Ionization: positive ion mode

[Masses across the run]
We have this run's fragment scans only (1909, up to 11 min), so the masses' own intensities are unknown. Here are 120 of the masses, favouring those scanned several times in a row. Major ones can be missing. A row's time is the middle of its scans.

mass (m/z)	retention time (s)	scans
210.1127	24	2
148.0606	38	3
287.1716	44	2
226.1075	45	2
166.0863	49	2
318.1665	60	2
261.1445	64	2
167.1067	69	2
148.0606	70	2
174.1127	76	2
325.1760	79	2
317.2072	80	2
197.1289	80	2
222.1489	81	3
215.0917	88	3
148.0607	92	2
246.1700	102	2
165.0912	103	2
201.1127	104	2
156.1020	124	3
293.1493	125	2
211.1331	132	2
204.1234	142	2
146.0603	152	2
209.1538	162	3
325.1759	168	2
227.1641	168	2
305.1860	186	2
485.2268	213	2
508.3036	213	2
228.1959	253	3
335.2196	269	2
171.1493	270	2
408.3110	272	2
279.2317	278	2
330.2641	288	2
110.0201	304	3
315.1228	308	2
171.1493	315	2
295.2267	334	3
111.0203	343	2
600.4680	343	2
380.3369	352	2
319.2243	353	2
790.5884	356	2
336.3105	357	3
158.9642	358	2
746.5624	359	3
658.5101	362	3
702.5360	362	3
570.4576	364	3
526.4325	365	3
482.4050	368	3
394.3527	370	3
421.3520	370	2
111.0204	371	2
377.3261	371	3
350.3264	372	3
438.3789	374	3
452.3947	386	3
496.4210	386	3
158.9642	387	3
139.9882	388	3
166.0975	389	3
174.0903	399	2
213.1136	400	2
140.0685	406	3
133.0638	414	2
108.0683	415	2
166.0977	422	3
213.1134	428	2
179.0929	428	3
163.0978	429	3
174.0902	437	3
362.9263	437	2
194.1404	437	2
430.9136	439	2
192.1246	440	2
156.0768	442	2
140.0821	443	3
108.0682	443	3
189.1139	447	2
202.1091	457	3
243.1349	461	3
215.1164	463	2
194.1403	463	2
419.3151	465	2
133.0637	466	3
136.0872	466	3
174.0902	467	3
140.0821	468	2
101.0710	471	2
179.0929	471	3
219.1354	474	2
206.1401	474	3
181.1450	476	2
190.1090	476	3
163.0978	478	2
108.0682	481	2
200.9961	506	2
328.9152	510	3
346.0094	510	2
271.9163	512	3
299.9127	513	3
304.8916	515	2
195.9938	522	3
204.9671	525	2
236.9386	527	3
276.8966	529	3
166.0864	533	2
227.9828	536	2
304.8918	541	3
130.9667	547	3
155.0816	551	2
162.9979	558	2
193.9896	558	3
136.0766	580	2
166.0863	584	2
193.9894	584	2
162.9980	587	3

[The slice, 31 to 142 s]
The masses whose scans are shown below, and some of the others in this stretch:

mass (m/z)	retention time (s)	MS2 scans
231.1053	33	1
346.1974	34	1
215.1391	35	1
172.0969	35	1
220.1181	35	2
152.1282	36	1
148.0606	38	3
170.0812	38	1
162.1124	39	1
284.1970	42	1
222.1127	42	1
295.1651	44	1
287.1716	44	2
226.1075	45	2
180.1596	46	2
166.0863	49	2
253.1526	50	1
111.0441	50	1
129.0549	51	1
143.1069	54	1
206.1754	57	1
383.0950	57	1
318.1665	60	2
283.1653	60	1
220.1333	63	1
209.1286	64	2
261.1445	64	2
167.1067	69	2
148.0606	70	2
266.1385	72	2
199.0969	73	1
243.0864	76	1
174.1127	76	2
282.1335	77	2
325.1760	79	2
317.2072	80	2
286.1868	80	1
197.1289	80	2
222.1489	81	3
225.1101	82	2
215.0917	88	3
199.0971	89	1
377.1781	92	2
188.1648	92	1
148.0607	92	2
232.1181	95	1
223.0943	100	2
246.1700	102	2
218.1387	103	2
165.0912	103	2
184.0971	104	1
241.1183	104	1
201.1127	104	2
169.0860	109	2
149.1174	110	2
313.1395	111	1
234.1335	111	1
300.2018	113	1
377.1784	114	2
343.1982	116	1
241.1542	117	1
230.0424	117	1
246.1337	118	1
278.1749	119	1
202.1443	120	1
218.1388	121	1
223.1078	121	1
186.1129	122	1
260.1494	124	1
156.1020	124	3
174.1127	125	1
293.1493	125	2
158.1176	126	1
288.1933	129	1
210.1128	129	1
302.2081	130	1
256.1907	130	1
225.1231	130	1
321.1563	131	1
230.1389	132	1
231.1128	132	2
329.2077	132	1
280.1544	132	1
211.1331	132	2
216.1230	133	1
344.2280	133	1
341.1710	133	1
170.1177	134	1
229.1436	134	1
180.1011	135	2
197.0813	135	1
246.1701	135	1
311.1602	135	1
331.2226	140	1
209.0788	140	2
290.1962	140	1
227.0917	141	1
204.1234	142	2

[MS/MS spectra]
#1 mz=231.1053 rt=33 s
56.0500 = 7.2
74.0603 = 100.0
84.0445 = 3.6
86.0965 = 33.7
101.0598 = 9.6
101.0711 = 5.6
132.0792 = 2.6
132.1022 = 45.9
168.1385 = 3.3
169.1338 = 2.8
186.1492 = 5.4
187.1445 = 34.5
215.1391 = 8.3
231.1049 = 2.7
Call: By mass alone: 101.0711 C4H9N2O+, 101.0598 C5H9O2+, 74.0603 C3H8NO+. No formula scored well. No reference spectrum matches.

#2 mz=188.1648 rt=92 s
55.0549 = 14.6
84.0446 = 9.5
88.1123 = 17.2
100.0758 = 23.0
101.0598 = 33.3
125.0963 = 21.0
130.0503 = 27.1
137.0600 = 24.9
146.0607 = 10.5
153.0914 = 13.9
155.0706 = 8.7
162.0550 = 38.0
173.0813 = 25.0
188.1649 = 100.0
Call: Ion C10H22NO2+, likely [M+H]+ of C10H21NO2; structure open.

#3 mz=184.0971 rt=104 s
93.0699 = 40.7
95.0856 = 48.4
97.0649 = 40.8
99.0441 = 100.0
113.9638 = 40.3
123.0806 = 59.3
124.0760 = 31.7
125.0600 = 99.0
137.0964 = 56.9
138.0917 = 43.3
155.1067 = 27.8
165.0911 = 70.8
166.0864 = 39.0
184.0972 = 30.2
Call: Ion C9H14NO3+, likely [M+H]+ of C9H13NO3; structure open.
Fragment ions:
- m/z 93.0699 C7H9+ loss of C2H5NO3
- m/z 95.0856 C7H11+ loss of C2H3NO3
- m/z 97.0649 C6H9O+ loss of C3H5NO2
- m/z 99.0441 C5H7O2+ loss of C4H7NO
- m/z 123.0806 C8H11O+ loss of CH3NO2
- m/z 124.0760 C7H10NO+ loss of C2H4O2
- m/z 125.0600 C7H9O2+ loss of C2H5NO
- m/z 138.0917 C8H12NO+ loss of CH2O2
- m/z 166.0864 C9H12NO2+ loss of H2O
- m/z 184.0972 C9H14NO3+ (precursor)

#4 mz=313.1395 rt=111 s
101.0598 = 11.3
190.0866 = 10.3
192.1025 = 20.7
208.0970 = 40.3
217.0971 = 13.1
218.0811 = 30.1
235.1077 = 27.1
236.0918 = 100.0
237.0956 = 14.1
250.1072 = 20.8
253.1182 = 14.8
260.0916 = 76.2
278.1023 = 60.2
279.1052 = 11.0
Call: Ion C14H21N2O6+, likely [M+H]+ of C14H20N2O6; structure open.
Fragment ions:
- m/z 101.0598 C5H9O2+
- m/z 190.0866 C11H12NO2+
- m/z 192.1025 C11H14NO2+
- m/z 208.0970 C11H14NO3+
- m/z 217.0971 C12H13N2O2+
- m/z 218.0811 C12H12NO3+
- m/z 235.1077 C12H15N2O3+ loss of C2H6O3
- m/z 236.0918 C12H14NO4+ loss of C2H7NO2
- m/z 250.1072 C13H16NO4+ loss of CH5NO2
- m/z 253.1182 C12H17N2O4+ loss of C2H4O2
- m/z 260.0916 C14H14NO4+ loss of 2 H2O + NH3
- m/z 278.1023 C14H16NO5+ loss of H2O + NH3

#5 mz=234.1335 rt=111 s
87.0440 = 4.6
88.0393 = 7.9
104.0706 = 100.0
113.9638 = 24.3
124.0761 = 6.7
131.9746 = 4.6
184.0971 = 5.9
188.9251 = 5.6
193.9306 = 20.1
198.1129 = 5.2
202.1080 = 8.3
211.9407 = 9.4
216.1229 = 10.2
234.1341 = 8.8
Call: Ion C10H20NO5+, likely [M+H]+ of C10H19NO5; structure open. Likely class: Carboxylic acids and derivatives.
Fragment ions:
- m/z 87.0440 C4H7O2+
- m/z 88.0393 C3H6NO2+
- m/z 104.0706 C4H10NO2+
- m/z 124.0761 C7H10NO+
- m/z 184.0971 C9H14NO3+
- m/z 198.1129 C10H16NO3+ loss of 2 H2O
- m/z 202.1080 C9H16NO4+ loss of CH4O
- m/z 216.1229 C10H18NO4+ loss of H2O
- m/z 234.1341 C10H20NO5+ (precursor)
Chance of each structure for C10H19NO5 [M+H]+:
- Methyl pantothenate, COC(=O)CCNC(=O)C(O)C(C)(C)CO (0.49)
- other (0.51)

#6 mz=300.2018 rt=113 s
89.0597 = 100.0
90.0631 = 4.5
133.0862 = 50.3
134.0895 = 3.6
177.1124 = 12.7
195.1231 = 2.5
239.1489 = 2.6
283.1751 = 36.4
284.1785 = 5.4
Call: [M+NH4]+ of C12H26O7: Hexaethylene glycol, OCCOCCOCCOCCOCCOCCO. Likely class: Organooxygen compounds.
Fragment ions:
- m/z 89.0597 C4H9O2+ (piece *CCOCCO)
- m/z 133.0862 C6H13O3+ (piece *CCOCCOCCO)
- m/z 283.1751 C12H27O7+ loss of NH3
Chance of each structure for C12H26O7 [M+NH4]+:
- Hexaethylene glycol, OCCOCCOCCOCCOCCOCCO (0.94)
- other (0.06)

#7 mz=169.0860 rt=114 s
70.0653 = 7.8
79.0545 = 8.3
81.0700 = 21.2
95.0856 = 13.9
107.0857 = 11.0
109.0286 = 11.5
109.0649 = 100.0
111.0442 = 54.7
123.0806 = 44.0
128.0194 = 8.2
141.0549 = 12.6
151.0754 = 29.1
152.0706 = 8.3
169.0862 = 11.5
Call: Ion C9H13O3+, likely [M+H]+ of C9H12O3; structure open.
Fragment ions:
- m/z 79.0545 C6H7+ loss of C3H6O3
- m/z 81.0700 C6H9+ loss of C3H4O3
- m/z 95.0856 C7H11+ loss of C2H2O3
- m/z 107.0857 C8H11+ loss of CH2O3
- m/z 109.0286 C6H5O2+ loss of C3H8O
- m/z 109.0649 C7H9O+ loss of C2H4O2
- m/z 111.0442 C6H7O2+ loss of C3H6O
- m/z 123.0806 C8H11O+ loss of CH2O2
- m/z 141.0549 C7H9O3+ loss of C2H4
- m/z 151.0754 C9H11O2+ loss of H2O
- m/z 169.0862 C9H13O3+ (precursor)

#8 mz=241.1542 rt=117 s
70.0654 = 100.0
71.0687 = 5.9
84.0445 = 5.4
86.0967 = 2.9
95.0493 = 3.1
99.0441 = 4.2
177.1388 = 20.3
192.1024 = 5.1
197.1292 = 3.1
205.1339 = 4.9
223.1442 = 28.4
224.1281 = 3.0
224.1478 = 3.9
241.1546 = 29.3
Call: Ion formula probably C12H21N2O3+. Likely class: Carboxylic acids and derivatives.
Fragment ions:
- m/z 70.0654 C4H8N+
- m/z 84.0445 C4H6NO+
- m/z 99.0441 C5H7O2+
- m/z 177.1388 C11H17N2+ loss of CH2O2 + H2O
- m/z 192.1024 C11H14NO2+
- m/z 205.1339 C12H17N2O+ loss of 2 H2O
- m/z 223.1442 C12H19N2O2+ loss of H2O
- m/z 241.1546 C12H21N2O3+ (precursor)

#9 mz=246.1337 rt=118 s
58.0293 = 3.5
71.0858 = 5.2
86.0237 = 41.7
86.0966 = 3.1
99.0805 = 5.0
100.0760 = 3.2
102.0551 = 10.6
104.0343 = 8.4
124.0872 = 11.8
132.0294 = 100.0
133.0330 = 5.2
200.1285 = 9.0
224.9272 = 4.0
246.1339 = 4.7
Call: Ion C11H20NO5+, likely [M+H]+ of C11H19NO5; structure open. Likely class: Carboxylic acids and derivatives.
Fragment ions:
- m/z 71.0858 C5H11+
- m/z 86.0237 C3H4NO2+
- m/z 99.0805 C6H11O+
- m/z 102.0551 C4H8NO2+
- m/z 104.0343 C3H6NO3+
- m/z 132.0294 C4H6NO4+
- m/z 200.1285 C10H18NO3+ loss of CH2O2
- m/z 246.1339 C11H20NO5+ (precursor)
Chance of each structure for C11H19NO5 [M+H]+:
- CCCCCC(=O)CC(NCC(=O)O)C(=O)O (in silico) (0.21)
- other (0.79)

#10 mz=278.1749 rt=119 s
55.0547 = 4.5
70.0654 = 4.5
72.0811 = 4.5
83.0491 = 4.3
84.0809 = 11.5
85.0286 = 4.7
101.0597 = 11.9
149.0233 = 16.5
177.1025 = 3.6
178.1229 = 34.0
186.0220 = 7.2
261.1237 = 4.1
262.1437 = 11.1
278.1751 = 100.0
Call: Ion formula C16H24NO3+; adduct and structure open.
Fragment ions:
- m/z 55.0547 C4H7+
- m/z 70.0654 C4H8N+
- m/z 72.0811 C4H10N+
- m/z 83.0491 C5H7O+
- m/z 84.0809 C5H10N+
- m/z 85.0286 C4H5O2+
- m/z 101.0597 C5H9O2+
- m/z 149.0233 C8H5O3+
- m/z 178.1229 C11H16NO+
- m/z 262.1437 C15H20NO3+ loss of CH4
- m/z 278.1751 C16H24NO3+ (precursor)

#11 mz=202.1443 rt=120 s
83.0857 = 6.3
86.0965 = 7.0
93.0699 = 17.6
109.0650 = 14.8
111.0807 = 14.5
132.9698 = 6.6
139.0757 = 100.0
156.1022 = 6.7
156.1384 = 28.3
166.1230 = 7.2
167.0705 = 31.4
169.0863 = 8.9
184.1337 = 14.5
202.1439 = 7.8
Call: Ion formula C10H20NO3+; adduct and structure open.
Fragment ions:
- m/z 83.0857 C6H11+
- m/z 93.0699 C7H9+
- m/z 109.0650 C7H9O+
- m/z 111.0807 C7H11O+ loss of C3H9NO2
- m/z 139.0757 C8H11O2+
- m/z 156.1022 C8H14NO2+ loss of C2H6O
- m/z 156.1384 C9H18NO+ loss of CH2O2
- m/z 166.1230 C10H16NO+ loss of 2 H2O
- m/z 184.1337 C10H18NO2+ loss of H2O
- m/z 202.1439 C10H20NO3+ (precursor)

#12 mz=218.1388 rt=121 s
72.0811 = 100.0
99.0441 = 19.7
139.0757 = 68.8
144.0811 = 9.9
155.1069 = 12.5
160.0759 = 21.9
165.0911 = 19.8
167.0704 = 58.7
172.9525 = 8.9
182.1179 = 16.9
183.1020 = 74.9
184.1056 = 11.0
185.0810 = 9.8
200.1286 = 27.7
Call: Ion formula C10H20NO4+; adduct and structure open.
Fragment ions:
- m/z 99.0441 C5H7O2+
- m/z 139.0757 C8H11O2+
- m/z 155.1069 C9H15O2+ loss of CH5NO2
- m/z 165.0911 C10H13O2+ loss of 2 H2O + NH3
- m/z 182.1179 C10H16NO2+ loss of 2 H2O
- m/z 183.1020 C10H15O3+ loss of H2O + NH3
- m/z 200.1286 C10H18NO3+ loss of H2O

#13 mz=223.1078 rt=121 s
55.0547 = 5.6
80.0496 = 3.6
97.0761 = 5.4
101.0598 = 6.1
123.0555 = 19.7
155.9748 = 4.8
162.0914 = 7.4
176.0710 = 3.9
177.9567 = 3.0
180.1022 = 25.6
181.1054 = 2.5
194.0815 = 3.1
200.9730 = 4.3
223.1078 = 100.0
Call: Ion formula C11H15N2O3+; adduct and structure open.
Fragment ions:
- m/z 55.0547 C4H7+
- m/z 80.0496 C5H6N+
- m/z 97.0761 C5H9N2+
- m/z 101.0598 C5H9O2+
- m/z 123.0555 C6H7N2O+
- m/z 162.0914 C10H12NO+ loss of CH3NO2
- m/z 176.0710 C10H10NO2+ loss of CH5NO
- m/z 180.1022 C10H14NO2+ loss of HNCO
- m/z 194.0815 C10H12NO3+ loss of CH3N
- m/z 223.1078 C11H15N2O3+ (precursor)

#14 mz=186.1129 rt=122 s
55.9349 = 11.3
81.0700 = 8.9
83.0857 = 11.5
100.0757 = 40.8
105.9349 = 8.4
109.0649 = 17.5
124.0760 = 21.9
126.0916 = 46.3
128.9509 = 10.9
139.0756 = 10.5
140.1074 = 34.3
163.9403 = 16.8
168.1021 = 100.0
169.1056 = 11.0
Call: Ion C9H16NO3+, likely [M+H]+ of C9H15NO3; structure open.
Fragment ions:
- m/z 81.0700 C6H9+
- m/z 83.0857 C6H11+
- m/z 100.0757 C5H10NO+ loss of C4H6O2
- m/z 109.0649 C7H9O+ loss of C2H7NO2
- m/z 124.0760 C7H10NO+ loss of C2H6O2
- m/z 126.0916 C7H12NO+ loss of C2H4O2
- m/z 139.0756 C8H11O2+ loss of CH5NO
- m/z 140.1074 C8H14NO+ loss of CH2O2
- m/z 168.1021 C9H14NO2+ loss of H2O

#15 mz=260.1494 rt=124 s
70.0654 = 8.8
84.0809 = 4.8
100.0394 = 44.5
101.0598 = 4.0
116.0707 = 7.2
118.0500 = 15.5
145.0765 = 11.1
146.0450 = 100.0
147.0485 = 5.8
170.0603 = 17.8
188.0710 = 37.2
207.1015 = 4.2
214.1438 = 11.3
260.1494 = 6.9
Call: Ion C12H22NO5+, likely [M+H]+ of C12H21NO5; structure open. Likely class: Carboxylic acids and derivatives.
Fragment ions:
- m/z 70.0654 C4H8N+
- m/z 84.0809 C5H10N+
- m/z 100.0394 C4H6NO2+
- m/z 101.0598 C5H9O2+
- m/z 116.0707 C5H10NO2+
- m/z 118.0500 C4H8NO3+
- m/z 146.0450 C5H8NO4+
- m/z 207.1015 C12H15O3+ loss of 2 H2O + NH3
- m/z 214.1438 C11H20NO3+ loss of CH2O2
- m/z 260.1494 C12H22NO5+ (precursor)

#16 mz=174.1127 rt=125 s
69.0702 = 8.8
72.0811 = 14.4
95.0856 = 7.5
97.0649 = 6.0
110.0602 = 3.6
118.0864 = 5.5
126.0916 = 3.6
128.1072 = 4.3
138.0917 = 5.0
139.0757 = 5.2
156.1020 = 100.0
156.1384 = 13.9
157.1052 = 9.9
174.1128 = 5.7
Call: Ion C8H16NO3+, likely [M+H]+ of C8H15NO3; structure open.
Fragment ions:
- m/z 69.0702 C5H9+
- m/z 72.0811 C4H10N+
- m/z 95.0856 C7H11+ loss of CH5NO3
- m/z 97.0649 C6H9O+ loss of C2H7NO2
- m/z 118.0864 C5H12NO2+ loss of C3H4O
- m/z 128.1072 C7H14NO+ loss of CH2O2
- m/z 138.0917 C8H12NO+ loss of 2 H2O
- m/z 139.0757 C8H11O2+ loss of H2O + NH3
- m/z 156.1020 C8H14NO2+ loss of H2O
- m/z 174.1128 C8H16NO3+ (precursor)

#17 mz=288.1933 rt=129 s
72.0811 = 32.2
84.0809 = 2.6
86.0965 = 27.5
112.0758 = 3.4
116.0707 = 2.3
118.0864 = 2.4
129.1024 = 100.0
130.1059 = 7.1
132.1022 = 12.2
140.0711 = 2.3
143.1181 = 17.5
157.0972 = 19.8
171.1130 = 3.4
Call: Ion C13H26N3O4+, likely [M+H]+ of C13H25N3O4; structure open. Likely class: Carboxylic acids and derivatives.
Fragment ions:
- m/z 72.0811 C4H10N+
- m/z 86.0965 C5H12N+
- m/z 129.1024 C6H13N2O+
- m/z 132.1022 C6H14NO2+
- m/z 143.1181 C7H15N2O+
- m/z 157.0972 C7H13N2O2+
Chance of each structure for C13H25N3O4 [M+H]+:
- Gly-Val-Leu, CC(C)CC(NC(=O)C(NC(=O)CN)C(C)C)C(=O)O (0.32)
- Gly-Val-Ile, CCC(C)C(NC(=O)C(NC(=O)CN)C(C)C)C(=O)O (0.07)
- other (0.61)

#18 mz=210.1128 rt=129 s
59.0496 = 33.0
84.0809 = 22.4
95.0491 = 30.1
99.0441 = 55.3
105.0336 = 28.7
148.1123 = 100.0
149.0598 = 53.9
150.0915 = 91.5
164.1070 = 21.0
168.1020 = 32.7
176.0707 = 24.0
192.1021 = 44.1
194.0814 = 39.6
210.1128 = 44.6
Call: Ion formula C11H16NO3+; adduct and structure open.
Fragment ions:
- m/z 59.0496 C3H7O+
- m/z 84.0809 C5H10N+
- m/z 95.0491 C6H7O+
- m/z 99.0441 C5H7O2+
- m/z 105.0336 C7H5O+
- m/z 148.1123 C10H14N+ loss of CH2O3
- m/z 149.0598 C9H9O2+ loss of C2H7NO
- m/z 150.0915 C9H12NO+ loss of C2H4O2
- m/z 164.1070 C10H14NO+ loss of CH2O2
- m/z 168.1020 C9H14NO2+ loss of C2H2O
- m/z 176.0707 C10H10NO2+
- m/z 192.1021 C11H14NO2+ loss of H2O
- m/z 194.0814 C10H12NO3+ loss of CH4
- m/z 210.1128 C11H16NO3+ (precursor)

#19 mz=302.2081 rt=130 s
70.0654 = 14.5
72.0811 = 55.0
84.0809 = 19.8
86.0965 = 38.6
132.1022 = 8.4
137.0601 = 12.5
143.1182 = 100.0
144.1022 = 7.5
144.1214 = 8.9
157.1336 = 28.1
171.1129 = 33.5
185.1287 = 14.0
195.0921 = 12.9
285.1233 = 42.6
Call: Ion C14H28N3O4+, likely [M+H]+ of C14H27N3O4; structure open.
Fragment ions:
- m/z 70.0654 C4H8N+
- m/z 72.0811 C4H10N+
- m/z 84.0809 C5H10N+
- m/z 86.0965 C5H12N+
- m/z 132.1022 C6H14NO2+
- m/z 137.0601 C8H9O2+
- m/z 143.1182 C7H15N2O+
- m/z 144.1022 C7H14NO2+
- m/z 157.1336 C8H17N2O+
- m/z 171.1129 C8H15N2O2+
- m/z 185.1287 C9H17N2O2+
Chance of each structure for C14H27N3O4 [M+H]+:
- Ala-Val-Ile, CCC(C)C(NC(=O)C(NC(=O)C(C)N)C(C)C)C(=O)O (0.17)
- Ala-Val-Leu, CC(C)CC(NC(=O)C(NC(=O)C(C)N)C(C)C)C(=O)O (0.12)
- other (0.71)

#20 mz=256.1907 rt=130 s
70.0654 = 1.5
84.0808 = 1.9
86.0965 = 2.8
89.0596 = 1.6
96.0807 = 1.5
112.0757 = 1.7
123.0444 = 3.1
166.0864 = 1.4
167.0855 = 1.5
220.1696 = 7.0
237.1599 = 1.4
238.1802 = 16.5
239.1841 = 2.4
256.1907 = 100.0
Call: Ion formula C14H26NO3+; adduct and structure open.
Fragment ions:
- m/z 70.0654 C4H8N+
- m/z 84.0808 C5H10N+
- m/z 86.0965 C5H12N+
- m/z 96.0807 C6H10N+
- m/z 112.0757 C6H10NO+
- m/z 123.0444 C7H7O2+
- m/z 220.1696 C14H22NO+ loss of 2 H2O
- m/z 238.1802 C14H24NO2+ loss of H2O
- m/z 256.1907 C14H26NO3+ (precursor)

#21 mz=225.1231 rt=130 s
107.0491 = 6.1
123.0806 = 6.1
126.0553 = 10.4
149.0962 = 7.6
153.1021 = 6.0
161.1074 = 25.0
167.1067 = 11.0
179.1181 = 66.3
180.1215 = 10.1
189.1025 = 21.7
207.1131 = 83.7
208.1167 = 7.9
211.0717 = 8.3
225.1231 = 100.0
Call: Ion C11H17N2O3+, likely [M+H]+ of C11H16N2O3; structure open.
Fragment ions:
- m/z 107.0491 C7H7O+
- m/z 123.0806 C8H11O+
- m/z 126.0553 C6H8NO2+ loss of C5H9NO
- m/z 149.0962 C10H13O+ loss of CH4N2O2
- m/z 153.1021 C8H13N2O+ loss of C3H4O2
- m/z 161.1074 C10H13N2+ loss of CH2O2 + H2O
- m/z 167.1067 C10H15O2+ loss of CH2N2O
- m/z 179.1181 C10H15N2O+ loss of CH2O2
- m/z 189.1025 C11H13N2O+ loss of 2 H2O
- m/z 207.1131 C11H15N2O2+ loss of H2O
- m/z 225.1231 C11H17N2O3+ (precursor)

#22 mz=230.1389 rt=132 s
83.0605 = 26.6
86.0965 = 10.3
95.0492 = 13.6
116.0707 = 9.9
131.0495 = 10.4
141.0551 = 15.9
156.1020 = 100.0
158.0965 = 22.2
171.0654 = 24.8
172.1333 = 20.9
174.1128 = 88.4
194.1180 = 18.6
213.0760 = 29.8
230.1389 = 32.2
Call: Ion C11H20NO4+, likely [M+H]+ of C11H19NO4; structure open.
Fragment ions:
- m/z 86.0965 C5H12N+
- m/z 95.0492 C6H7O+
- m/z 116.0707 C5H10NO2+
- m/z 131.0495 C9H7O+
- m/z 141.0551 C7H9O3+ loss of C4H11NO
- m/z 156.1020 C8H14NO2+ loss of C3H6O2
- m/z 158.0965 C11H12N+
- m/z 171.0654 C8H11O4+ loss of C3H9N
- m/z 172.1333 C9H18NO2+ loss of C2H2O2
- m/z 174.1128 C8H16NO3+ loss of C3H4O
- m/z 194.1180 C11H16NO2+ loss of 2 H2O
- m/z 230.1389 C11H20NO4+ (precursor)

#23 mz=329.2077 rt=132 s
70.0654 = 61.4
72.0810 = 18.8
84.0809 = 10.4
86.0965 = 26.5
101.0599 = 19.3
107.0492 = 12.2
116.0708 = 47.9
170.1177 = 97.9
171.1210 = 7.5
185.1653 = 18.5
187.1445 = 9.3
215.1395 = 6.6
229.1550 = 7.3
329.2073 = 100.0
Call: Ion C16H29N2O5+, likely [M+H]+ of C16H28N2O5; structure open. Likely class: Carboxylic acids and derivatives.
Fragment ions:
- m/z 70.0654 C4H8N+
- m/z 72.0810 C4H10N+
- m/z 84.0809 C5H10N+
- m/z 86.0965 C5H12N+
- m/z 101.0599 C5H9O2+
- m/z 107.0492 C7H7O+
- m/z 116.0708 C5H10NO2+
- m/z 170.1177 C9H16NO2+
- m/z 185.1653 C10H21N2O+
- m/z 187.1445 C9H19N2O2+
- m/z 215.1395 C10H19N2O3+
- m/z 229.1550 C11H21N2O3+
- m/z 329.2073 C16H29N2O5+ (precursor)

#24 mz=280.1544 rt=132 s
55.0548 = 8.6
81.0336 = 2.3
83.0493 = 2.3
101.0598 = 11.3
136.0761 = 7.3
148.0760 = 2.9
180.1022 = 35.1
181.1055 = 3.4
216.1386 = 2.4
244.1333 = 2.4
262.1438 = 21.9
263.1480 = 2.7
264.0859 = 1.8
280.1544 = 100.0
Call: Ion formula probably C15H22NO4+.
Fragment ions:
- m/z 55.0548 C4H7+
- m/z 81.0336 C5H5O+
- m/z 83.0493 C5H7O+
- m/z 101.0598 C5H9O2+
- m/z 136.0761 C8H10NO+
- m/z 148.0760 C9H10NO+
- m/z 180.1022 C10H14NO2+
- m/z 216.1386 C14H18NO+ loss of CH2O2 + H2O
- m/z 244.1333 C15H18NO2+ loss of 2 H2O
- m/z 262.1438 C15H20NO3+ loss of H2O
- m/z 280.1544 C15H22NO4+ (precursor)

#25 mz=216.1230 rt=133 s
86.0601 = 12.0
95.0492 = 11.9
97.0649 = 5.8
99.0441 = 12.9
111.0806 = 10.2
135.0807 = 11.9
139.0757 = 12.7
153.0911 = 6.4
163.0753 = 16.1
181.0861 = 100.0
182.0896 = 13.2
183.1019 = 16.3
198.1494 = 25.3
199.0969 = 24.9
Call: Ion formula C10H18NO4+; adduct and structure open.
Fragment ions:
- m/z 95.0492 C6H7O+
- m/z 97.0649 C6H9O+
- m/z 99.0441 C5H7O2+
- m/z 111.0806 C7H11O+
- m/z 135.0807 C9H11O+
- m/z 139.0757 C8H11O2+ loss of C2H7NO2
- m/z 153.0911 C9H13O2+ loss of CH5NO2
- m/z 163.0753 C10H11O2+ loss of 2 H2O + NH3
- m/z 181.0861 C10H13O3+ loss of H2O + NH3
- m/z 199.0969 C10H15O4+ loss of NH3

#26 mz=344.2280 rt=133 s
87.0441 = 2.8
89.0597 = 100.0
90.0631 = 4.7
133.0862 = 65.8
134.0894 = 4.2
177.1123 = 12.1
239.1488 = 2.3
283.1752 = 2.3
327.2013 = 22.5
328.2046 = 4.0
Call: [M+NH4]+ of C14H30O8: heptaethylene glycol, OCCOCCOCCOCCOCCOCCOCCO. Likely class: Organooxygen compounds.
Fragment ions:
- m/z 89.0597 C4H9O2+ (piece *CCOCCO)
- m/z 133.0862 C6H13O3+ (piece *CCOCCOCCO)
- m/z 177.1123 C8H17O4+ (piece *CCOCCOCCOCCO)
- m/z 327.2013 C14H31O8+ loss of NH3
Chance of each structure for C14H30O8 [M+NH4]+:
- heptaethylene glycol, OCCOCCOCCOCCOCCOCCOCCO (0.96)
- other (0.04)

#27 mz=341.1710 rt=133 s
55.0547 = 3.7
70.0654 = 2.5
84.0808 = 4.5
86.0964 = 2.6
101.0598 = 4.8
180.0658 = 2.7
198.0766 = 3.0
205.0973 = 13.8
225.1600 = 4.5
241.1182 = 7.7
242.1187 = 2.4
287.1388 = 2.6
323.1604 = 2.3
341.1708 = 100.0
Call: Ion C16H25N2O6+, likely [M+H]+ of C16H24N2O6; structure open.
Fragment ions:
- m/z 55.0547 C4H7+
- m/z 70.0654 C4H8N+
- m/z 84.0808 C5H10N+
- m/z 86.0964 C5H12N+
- m/z 101.0598 C5H9O2+
- m/z 180.0658 C9H10NO3+
- m/z 198.0766 C9H12NO4+
- m/z 205.0973 C11H13N2O2+
- m/z 225.1600 C12H21N2O2+
- m/z 241.1182 C11H17N2O4+
- m/z 287.1388 C16H19N2O3+ loss of 3 H2O
- m/z 323.1604 C16H23N2O5+ loss of H2O
- m/z 341.1708 C16H25N2O6+ (precursor)

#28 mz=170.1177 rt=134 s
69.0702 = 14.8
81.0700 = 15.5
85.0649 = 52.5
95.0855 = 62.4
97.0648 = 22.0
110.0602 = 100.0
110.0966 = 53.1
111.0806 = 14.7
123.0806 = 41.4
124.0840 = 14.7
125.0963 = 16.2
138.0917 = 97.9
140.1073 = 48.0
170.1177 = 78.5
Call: Ion formula C9H16NO2+; adduct and structure open.
Fragment ions:
- m/z 69.0702 C5H9+
- m/z 81.0700 C6H9+ loss of C3H7NO2
- m/z 85.0649 C5H9O+ loss of C4H7NO
- m/z 95.0855 C7H11+ loss of C2H5NO2
- m/z 97.0648 C6H9O+ loss of C3H7NO
- m/z 110.0602 C6H8NO+ loss of C3H8O
- m/z 110.0966 C7H12N+ loss of C2H4O2
- m/z 111.0806 C7H11O+ loss of C2H5NO
- m/z 123.0806 C8H11O+ loss of CH5NO
- m/z 125.0963 C8H13O+ loss of CH3NO
- m/z 138.0917 C8H12NO+ loss of CH4O
- m/z 140.1073 C8H14NO+ loss of CH2O
- m/z 170.1177 C9H16NO2+ (precursor)

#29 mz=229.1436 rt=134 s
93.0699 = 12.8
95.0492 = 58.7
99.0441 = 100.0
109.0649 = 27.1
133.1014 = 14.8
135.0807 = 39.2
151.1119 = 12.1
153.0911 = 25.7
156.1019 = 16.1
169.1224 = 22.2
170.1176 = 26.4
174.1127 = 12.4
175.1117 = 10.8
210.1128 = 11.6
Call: Ion C12H21O4+, likely [M+H]+ of C12H20O4; structure open.
Fragment ions:
- m/z 93.0699 C7H9+
- m/z 95.0492 C6H7O+
- m/z 99.0441 C5H7O2+
- m/z 109.0649 C7H9O+
- m/z 133.1014 C10H13+
- m/z 135.0807 C9H11O+
- m/z 151.1119 C10H15O+ loss of C2H6O3
- m/z 153.0911 C9H13O2+ loss of C3H8O2
- m/z 169.1224 C10H17O2+ loss of C2H4O2
- m/z 175.1117 C12H15O+ loss of 3 H2O

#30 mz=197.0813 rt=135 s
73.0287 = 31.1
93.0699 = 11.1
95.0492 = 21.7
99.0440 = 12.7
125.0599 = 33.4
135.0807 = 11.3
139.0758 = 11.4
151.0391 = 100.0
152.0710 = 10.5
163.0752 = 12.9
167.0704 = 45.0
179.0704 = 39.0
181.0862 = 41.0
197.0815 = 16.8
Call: Ion C10H13O4+, likely [M+H]+ of C10H12O4; structure open.
Fragment ions:
- m/z 73.0287 C3H5O2+
- m/z 93.0699 C7H9+
- m/z 95.0492 C6H7O+
- m/z 99.0440 C5H7O2+ loss of C5H6O2
- m/z 125.0599 C7H9O2+ loss of C3H4O2
- m/z 135.0807 C9H11O+ loss of CH2O3
- m/z 139.0758 C8H11O2+ loss of C2H2O2
- m/z 151.0391 C8H7O3+ loss of C2H6O
- m/z 167.0704 C9H11O3+ loss of CH2O
- m/z 179.0704 C10H11O3+ loss of H2O
- m/z 197.0815 C10H13O4+ (precursor)
Chance of each structure for C10H12O4 [M+H]+:
- beta-Hydroxypropiovanillone, COc1cc(C(=O)CCO)ccc1O (0.13)
- COc1ccc(O)c(C(=O)CCO)c1 (in silico) (0.04)
- other (0.83)

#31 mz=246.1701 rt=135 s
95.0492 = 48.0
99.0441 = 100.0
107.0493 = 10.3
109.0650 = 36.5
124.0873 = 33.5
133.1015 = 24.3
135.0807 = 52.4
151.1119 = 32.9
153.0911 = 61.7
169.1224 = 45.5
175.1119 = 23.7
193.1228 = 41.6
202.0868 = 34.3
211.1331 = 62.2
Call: Comes out with scan 29, and the two masses fit one molecule, C12H20O4, as [M+H]+ there and [M+NH4]+ here. That would make the ion C12H24NO4+.
Fragment ions:
- m/z 95.0492 C6H7O+
- m/z 99.0441 C5H7O2+
- m/z 107.0493 C7H7O+
- m/z 109.0650 C7H9O+
- m/z 133.1015 C10H13+
- m/z 135.0807 C9H11O+
- m/z 151.1119 C10H15O+
- m/z 153.0911 C9H13O2+
- m/z 169.1224 C10H17O2+ loss of C2H7NO2
- m/z 175.1119 C12H15O+
- m/z 193.1228 C12H17O2+ loss of 2 H2O + NH3
- m/z 211.1331 C12H19O3+ loss of H2O + NH3
Chance of each structure for C12H20O4 [M+NH4]+:
- CC(=O)CCC(=O)CCCCCCC(=O)O (in silico) (0.11)
- other (0.89)

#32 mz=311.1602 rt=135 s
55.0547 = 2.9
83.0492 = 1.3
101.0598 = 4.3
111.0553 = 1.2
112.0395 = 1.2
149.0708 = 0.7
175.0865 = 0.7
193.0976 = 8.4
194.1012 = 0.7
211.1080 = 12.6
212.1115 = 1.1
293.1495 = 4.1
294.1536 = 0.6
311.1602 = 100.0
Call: Ion formula probably C15H23N2O5+.
Fragment ions:
- m/z 55.0547 C4H7+
- m/z 83.0492 C5H7O+
- m/z 101.0598 C5H9O2+
- m/z 111.0553 C5H7N2O+
- m/z 112.0395 C5H6NO2+
- m/z 149.0708 C8H9N2O+
- m/z 175.0865 C10H11N2O+
- m/z 193.0976 C10H13N2O2+
- m/z 211.1080 C10H15N2O3+
- m/z 293.1495 C15H21N2O4+ loss of H2O
- m/z 311.1602 C15H23N2O5+ (precursor)
Chance of each structure for C15H22N2O5 [M+H]+:
- 5-[[3-(4-carboxybutoxy)-2-pyridinyl]amino]pentanoic acid, O=C(O)CCCCNc1ncccc1OCCCCC(=O)O (0.31)
- O=C(O)CCCCN(CCCCC(=O)O)c1ncccc1O (in silico) (0.03)
- other (0.66)

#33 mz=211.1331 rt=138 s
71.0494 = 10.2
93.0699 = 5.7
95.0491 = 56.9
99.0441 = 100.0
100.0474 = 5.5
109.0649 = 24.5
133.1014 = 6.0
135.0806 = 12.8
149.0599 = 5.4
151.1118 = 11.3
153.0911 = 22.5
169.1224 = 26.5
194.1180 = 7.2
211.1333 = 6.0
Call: Comes out with scan 29, and the two masses fit one molecule, C12H20O4, as [M+H]+ there and [M+H-H2O]+ here. So this ion is probably C12H19O3+.
Fragment ions:
- m/z 71.0494 C4H7O+
- m/z 93.0699 C7H9+
- m/z 95.0491 C6H7O+
- m/z 99.0441 C5H7O2+
- m/z 109.0649 C7H9O+
- m/z 133.1014 C10H13+ loss of C2H6O3
- m/z 135.0806 C9H11O+ loss of C3H8O2
- m/z 149.0599 C9H9O2+
- m/z 151.1118 C10H15O+ loss of C2H4O2
- m/z 153.0911 C9H13O2+ loss of C3H6O
- m/z 169.1224 C10H17O2+ loss of C2H2O
- m/z 211.1333 C12H19O3+ (precursor)

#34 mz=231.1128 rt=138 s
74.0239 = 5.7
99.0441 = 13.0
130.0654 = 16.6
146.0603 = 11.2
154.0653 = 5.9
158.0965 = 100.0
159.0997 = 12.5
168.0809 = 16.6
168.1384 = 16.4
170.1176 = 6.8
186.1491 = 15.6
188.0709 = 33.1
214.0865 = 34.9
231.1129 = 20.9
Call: C13H14N2O2, [M+H]+: Tetrahydroharman-3-carboxylic acid or an isomer (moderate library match). c12ccccc1[nH]c1c2CC(C(=O)O)NC1C. Compound class: Alkaloids and derivatives > Harmala alkaloids.
Fragment ions:
- m/z 74.0239 C2H4NO2+
- m/z 130.0654 C9H8N+
- m/z 146.0603 C9H8NO+ loss of C4H7NO
- m/z 154.0653 C11H8N+ loss of C2H7NO2
- m/z 158.0965 C11H12N+ loss of C2H3NO2
- m/z 168.0809 C12H10N+ loss of CH5NO2
- m/z 188.0709 C11H10NO2+ loss of C2H5N
- m/z 214.0865 C13H12NO2+ loss of NH3
- m/z 231.1129 C13H15N2O2+ (precursor)

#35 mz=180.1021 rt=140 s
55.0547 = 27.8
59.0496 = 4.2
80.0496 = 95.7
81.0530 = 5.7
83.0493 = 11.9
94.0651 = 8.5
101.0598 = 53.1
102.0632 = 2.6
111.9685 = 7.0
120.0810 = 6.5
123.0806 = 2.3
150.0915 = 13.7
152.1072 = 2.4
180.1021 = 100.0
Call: Ion formula C10H14NO2+; adduct and structure open.
Fragment ions:
- m/z 55.0547 C4H7+
- m/z 59.0496 C3H7O+
- m/z 80.0496 C5H6N+
- m/z 83.0493 C5H7O+ loss of C5H7NO
- m/z 94.0651 C6H8N+ loss of C4H6O2
- m/z 101.0598 C5H9O2+ loss of C5H5N
- m/z 120.0810 C8H10N+ loss of C2H4O2
- m/z 150.0915 C9H12NO+ loss of CH2O
- m/z 180.1021 C10H14NO2+ (precursor)
Chance of each structure for C10H14NO2 [M]+:
- carboxybutylpyridinium, O=C(O)CCCC[n+]1ccccc1 (0.17)
- other (0.83)

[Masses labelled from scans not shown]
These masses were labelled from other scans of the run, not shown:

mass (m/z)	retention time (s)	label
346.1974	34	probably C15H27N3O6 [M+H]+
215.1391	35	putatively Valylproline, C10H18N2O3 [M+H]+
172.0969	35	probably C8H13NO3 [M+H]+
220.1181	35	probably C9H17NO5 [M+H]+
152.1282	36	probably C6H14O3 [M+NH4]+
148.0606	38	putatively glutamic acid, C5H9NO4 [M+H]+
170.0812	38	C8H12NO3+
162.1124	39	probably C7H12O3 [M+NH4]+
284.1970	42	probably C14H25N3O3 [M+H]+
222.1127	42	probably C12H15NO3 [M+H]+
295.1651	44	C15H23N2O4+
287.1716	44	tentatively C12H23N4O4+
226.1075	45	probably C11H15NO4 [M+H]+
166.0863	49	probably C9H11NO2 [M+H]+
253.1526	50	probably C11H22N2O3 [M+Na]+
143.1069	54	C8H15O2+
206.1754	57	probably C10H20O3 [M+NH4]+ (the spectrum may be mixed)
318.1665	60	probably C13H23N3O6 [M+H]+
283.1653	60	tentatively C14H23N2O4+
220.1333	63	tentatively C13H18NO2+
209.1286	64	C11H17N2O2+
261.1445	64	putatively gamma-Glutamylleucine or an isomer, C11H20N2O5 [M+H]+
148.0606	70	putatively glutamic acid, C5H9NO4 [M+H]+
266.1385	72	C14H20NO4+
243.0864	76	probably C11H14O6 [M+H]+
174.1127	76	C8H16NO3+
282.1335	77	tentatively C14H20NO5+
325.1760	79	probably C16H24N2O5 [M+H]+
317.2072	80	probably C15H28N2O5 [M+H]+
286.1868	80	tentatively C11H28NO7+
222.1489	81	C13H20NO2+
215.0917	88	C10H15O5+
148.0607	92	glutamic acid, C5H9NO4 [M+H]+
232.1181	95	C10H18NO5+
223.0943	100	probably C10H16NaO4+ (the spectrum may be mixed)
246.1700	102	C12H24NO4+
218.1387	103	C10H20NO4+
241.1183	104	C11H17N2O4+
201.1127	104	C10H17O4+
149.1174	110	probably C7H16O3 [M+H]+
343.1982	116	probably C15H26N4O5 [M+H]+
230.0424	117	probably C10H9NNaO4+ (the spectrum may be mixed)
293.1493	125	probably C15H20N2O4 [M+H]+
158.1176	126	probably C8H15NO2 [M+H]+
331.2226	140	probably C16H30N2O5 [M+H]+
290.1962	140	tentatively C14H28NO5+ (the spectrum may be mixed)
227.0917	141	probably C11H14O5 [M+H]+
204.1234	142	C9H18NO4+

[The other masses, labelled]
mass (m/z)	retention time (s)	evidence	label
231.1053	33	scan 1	unlabelled
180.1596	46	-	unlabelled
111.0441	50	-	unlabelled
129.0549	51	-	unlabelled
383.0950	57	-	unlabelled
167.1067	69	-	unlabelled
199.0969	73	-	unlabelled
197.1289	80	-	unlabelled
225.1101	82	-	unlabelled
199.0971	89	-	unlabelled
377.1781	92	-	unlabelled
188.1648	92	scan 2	probably C10H21NO2 [M+H]+
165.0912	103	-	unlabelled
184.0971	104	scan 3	probably C9H13NO3 [M+H]+
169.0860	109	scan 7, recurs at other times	probably C9H12O3 [M+H]+ (perhaps background, or a peak's tail)
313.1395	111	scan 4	probably C14H20N2O6 [M+H]+
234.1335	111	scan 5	probably C10H19NO5 [M+H]+
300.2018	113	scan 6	Hexaethylene glycol, C12H26O7 [M+NH4]+, usually a lab contaminant
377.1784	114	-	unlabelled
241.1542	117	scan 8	tentatively C12H21N2O3+
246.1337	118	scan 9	probably C11H19NO5 [M+H]+
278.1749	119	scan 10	C16H24NO3+
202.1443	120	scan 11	C10H20NO3+
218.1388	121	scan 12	C10H20NO4+
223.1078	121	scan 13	C11H15N2O3+
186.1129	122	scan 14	probably C9H15NO3 [M+H]+
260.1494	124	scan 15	probably C12H21NO5 [M+H]+
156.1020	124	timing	probably [M+H-H2O]+ of the molecule that gives 174.1127 (C8H15NO3)
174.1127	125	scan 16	probably C8H15NO3 [M+H]+
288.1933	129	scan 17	probably C13H25N3O4 [M+H]+
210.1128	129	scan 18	C11H16NO3+
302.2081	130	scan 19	probably C14H27N3O4 [M+H]+
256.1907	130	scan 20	C14H26NO3+
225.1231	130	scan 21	probably C11H16N2O3 [M+H]+
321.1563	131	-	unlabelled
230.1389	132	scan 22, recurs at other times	probably C11H19NO4 [M+H]+ (perhaps background, or a peak's tail)
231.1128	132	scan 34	tentatively Tetrahydroharman-3-carboxylic acid or an isomer, C13H14N2O2 [M+H]+
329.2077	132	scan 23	probably C16H28N2O5 [M+H]+
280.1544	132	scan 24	tentatively C15H22NO4+
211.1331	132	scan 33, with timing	probably [M+H-H2O]+ of the molecule that gives 229.1436 (C12H20O4)
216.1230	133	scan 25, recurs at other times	C10H18NO4+ (perhaps background, or a peak's tail)
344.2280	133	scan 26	heptaethylene glycol, C14H30O8 [M+NH4]+, usually a lab contaminant
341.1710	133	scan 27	probably C16H24N2O6 [M+H]+
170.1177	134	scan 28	C9H16NO2+
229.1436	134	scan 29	probably C12H20O4 [M+H]+
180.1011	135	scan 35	C10H14NO2+
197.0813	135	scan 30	probably C10H12O4 [M+H]+
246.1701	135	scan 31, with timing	probably [M+NH4]+ of the molecule that gives 229.1436 (C12H20O4)
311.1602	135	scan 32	tentatively C15H23N2O5+
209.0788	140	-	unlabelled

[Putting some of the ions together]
- At 125 s, 2 masses probably come from one molecule, C8H15NO3: 174.1127 [M+H]+ and 156.1020 [M+H-H2O]+.
- At 134 s, 3 masses probably come from one molecule, C12H20O4: 229.1436 [M+H]+, 246.1701 [M+NH4]+ and 211.1331 [M+H-H2O]+.